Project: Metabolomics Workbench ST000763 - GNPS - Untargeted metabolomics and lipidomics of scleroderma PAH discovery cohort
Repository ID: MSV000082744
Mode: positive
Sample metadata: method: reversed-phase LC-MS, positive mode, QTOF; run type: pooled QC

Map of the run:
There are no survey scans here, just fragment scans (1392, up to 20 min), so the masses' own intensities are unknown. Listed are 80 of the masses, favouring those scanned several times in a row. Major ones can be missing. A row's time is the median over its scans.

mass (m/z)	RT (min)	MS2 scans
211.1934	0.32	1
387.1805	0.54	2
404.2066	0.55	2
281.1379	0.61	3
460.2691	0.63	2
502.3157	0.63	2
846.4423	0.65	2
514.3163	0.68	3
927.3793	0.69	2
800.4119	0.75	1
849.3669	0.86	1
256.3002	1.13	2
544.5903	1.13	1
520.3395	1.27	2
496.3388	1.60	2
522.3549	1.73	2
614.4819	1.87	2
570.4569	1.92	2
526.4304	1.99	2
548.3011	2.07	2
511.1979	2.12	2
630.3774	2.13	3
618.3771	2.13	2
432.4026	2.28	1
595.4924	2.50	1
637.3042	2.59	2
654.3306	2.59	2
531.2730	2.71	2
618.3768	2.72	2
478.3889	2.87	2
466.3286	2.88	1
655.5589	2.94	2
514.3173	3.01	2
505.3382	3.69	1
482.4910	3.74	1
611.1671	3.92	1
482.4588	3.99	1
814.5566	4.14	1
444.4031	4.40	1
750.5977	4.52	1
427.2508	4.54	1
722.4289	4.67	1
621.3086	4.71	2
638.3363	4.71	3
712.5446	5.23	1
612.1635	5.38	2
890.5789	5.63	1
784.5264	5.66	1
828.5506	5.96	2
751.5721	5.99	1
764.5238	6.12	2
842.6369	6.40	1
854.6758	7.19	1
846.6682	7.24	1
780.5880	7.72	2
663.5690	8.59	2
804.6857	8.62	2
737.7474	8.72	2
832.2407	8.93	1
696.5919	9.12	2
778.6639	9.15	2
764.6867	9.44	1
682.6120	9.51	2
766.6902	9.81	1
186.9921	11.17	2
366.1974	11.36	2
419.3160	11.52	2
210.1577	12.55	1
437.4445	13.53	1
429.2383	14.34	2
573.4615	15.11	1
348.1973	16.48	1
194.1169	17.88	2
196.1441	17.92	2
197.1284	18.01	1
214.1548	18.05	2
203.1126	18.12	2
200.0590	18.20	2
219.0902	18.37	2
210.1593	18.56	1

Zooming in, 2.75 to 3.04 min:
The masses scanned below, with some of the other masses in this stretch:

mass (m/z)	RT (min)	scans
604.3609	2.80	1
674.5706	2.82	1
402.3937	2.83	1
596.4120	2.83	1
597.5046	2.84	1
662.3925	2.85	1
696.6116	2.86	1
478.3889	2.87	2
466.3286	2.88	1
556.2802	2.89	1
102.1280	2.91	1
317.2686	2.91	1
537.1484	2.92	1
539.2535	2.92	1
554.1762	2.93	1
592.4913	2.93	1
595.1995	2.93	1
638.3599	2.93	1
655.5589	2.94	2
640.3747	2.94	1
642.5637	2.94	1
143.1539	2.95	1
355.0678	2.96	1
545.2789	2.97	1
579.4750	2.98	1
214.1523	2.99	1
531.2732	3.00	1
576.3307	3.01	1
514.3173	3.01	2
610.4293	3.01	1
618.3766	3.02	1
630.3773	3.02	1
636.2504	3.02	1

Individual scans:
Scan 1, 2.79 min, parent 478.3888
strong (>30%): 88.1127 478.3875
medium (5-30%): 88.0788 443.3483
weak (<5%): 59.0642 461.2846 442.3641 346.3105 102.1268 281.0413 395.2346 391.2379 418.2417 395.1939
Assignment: Ion formula C29H52NO4+; adduct and structure open. A better scan would help confirm this. Confidence 0.95.
Peak assignments: 478.3875: C29H52NO4+ (precursor) | 88.1127: C5H14N+

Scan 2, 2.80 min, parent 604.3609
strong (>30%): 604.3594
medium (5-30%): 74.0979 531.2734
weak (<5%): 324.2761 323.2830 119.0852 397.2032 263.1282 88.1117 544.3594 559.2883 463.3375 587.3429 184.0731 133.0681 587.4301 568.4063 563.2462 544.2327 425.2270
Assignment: Fragments with one fitting formula: 119.0852 C9H11+, 88.1117 C5H14N+.

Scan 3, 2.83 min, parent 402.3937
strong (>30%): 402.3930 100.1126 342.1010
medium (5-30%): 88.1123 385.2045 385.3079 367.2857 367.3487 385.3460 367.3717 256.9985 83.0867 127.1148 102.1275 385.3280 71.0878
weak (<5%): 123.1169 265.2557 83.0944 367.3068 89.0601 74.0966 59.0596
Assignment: Tentative composition C24H52NO3+.

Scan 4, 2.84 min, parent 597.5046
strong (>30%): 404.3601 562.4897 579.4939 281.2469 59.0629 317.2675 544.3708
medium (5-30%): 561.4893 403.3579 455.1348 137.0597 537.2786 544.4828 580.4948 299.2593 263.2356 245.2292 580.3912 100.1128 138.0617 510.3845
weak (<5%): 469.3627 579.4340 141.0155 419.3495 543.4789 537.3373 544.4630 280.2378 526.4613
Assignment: Neutral losses: H2O to 579.4939. Fragments with one fitting formula: 100.1128 C6H14N+.

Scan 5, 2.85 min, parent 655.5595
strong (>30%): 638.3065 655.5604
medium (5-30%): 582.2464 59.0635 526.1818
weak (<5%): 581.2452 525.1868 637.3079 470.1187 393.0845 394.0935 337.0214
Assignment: Tentative composition C38H75N2O6+. Another ion of the same compound would help confirm this. Some main peaks are unassigned, so the spectrum may be mixed.

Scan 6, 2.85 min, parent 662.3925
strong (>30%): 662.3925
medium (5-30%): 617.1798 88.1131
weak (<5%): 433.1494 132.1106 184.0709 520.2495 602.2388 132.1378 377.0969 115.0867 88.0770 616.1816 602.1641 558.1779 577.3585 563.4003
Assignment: Fragments with one fitting formula: 132.1378 C7H18NO+, 115.0867 C5H11N2O+.

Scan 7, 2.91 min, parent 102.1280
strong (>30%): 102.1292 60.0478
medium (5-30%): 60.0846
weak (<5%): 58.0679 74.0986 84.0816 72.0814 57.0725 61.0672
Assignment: Tentative composition C6H16N+.

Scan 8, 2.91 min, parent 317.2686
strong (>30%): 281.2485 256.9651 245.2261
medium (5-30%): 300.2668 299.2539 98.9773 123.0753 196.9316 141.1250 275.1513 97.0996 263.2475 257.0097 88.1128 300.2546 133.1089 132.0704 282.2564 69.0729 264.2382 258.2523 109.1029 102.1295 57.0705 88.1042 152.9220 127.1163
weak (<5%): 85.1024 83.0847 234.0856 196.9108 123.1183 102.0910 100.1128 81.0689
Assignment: Likely formula C18H36O4 ([M+H]+, ion C18H37O4+).

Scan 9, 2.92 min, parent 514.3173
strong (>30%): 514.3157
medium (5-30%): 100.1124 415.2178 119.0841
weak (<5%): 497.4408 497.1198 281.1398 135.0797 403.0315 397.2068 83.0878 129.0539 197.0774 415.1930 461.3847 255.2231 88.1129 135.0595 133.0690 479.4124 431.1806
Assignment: Fragments with one fitting formula: 100.1124 C6H14N+, 88.1129 C5H14N+.

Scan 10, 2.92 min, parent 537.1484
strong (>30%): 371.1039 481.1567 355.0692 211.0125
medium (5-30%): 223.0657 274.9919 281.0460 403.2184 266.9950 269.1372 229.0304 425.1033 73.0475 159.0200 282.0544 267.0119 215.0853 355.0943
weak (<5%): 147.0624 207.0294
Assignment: Likely siloxane background ion. A better scan would help confirm this. Confidence 0.93.

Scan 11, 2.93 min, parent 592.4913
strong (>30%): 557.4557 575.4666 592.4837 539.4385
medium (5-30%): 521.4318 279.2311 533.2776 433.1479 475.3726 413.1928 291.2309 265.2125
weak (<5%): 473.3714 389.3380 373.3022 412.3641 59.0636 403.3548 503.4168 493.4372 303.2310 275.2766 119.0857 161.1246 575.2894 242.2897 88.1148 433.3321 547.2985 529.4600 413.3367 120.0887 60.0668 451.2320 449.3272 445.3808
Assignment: Neutral losses: NH3 to 575.4666, H2O + NH3 to 557.4557.

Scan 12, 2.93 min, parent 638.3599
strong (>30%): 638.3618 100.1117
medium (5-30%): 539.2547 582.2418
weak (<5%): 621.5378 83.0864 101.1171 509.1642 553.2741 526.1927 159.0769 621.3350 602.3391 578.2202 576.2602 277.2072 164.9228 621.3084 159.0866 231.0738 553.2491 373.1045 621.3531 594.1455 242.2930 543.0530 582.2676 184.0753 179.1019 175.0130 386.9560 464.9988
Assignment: Fragments with one fitting formula: 100.1117 C6H14N+, 83.0864 C6H11+.

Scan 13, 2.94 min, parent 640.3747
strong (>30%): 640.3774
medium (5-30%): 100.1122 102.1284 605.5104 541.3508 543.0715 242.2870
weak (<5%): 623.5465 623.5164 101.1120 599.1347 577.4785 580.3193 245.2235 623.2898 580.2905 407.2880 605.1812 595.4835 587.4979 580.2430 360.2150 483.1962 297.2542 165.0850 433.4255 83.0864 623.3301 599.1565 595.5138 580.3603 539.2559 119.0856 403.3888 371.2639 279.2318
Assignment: Fragments with one fitting formula: 119.0856 C9H11+, 102.1284 C6H16N+, 100.1122 C6H14N+, 83.0864 C6H11+.

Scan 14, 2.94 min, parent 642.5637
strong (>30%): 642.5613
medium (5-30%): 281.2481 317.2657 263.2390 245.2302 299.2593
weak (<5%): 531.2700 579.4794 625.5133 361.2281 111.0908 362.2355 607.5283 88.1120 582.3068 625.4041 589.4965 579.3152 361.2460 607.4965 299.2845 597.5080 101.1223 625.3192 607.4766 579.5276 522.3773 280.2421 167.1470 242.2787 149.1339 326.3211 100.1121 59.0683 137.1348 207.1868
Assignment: Neutral losses: H2O + NH3 to 607.5283. Fragments with one fitting formula: 88.1120 C5H14N+.

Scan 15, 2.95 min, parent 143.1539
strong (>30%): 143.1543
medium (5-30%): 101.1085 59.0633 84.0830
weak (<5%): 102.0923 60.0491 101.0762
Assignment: Tentative composition C8H19N2+. Another ion of the same compound would help confirm this.

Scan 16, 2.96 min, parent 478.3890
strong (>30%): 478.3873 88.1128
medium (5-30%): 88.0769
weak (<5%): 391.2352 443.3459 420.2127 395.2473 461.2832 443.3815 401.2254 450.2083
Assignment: Ion formula C29H52NO4+; adduct and structure open. A better scan would help confirm this. Confidence 0.95.
Peak assignments: 478.3873: C29H52NO4+ (precursor) | 88.1128: C5H14N+

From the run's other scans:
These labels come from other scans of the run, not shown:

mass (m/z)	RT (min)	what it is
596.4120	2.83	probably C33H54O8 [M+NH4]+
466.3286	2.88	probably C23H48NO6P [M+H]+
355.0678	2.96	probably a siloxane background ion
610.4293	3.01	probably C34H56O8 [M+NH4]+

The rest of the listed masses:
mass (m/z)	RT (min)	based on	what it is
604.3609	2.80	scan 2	unlabelled
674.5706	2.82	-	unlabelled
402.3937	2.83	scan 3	tentatively C24H52NO3+
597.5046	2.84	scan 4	unlabelled
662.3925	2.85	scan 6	unlabelled
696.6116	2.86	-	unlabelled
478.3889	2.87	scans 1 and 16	probably C29H52NO4+
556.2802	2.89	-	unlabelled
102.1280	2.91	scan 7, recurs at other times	tentatively C6H16N+ (perhaps background, or a peak's tail)
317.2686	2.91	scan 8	probably C18H36O4 [M+H]+
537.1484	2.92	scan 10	probably a siloxane background ion
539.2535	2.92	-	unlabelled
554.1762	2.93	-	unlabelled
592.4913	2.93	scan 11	unlabelled
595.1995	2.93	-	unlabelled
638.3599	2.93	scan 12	unlabelled
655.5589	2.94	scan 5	tentatively C38H75N2O6+ (the spectrum may be mixed)
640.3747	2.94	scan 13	unlabelled
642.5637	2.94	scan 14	unlabelled
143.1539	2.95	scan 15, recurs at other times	tentatively C8H19N2+ (perhaps background, or a peak's tail)
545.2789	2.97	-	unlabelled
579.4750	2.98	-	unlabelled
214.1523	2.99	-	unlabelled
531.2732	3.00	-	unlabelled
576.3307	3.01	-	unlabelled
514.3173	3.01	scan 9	unlabelled
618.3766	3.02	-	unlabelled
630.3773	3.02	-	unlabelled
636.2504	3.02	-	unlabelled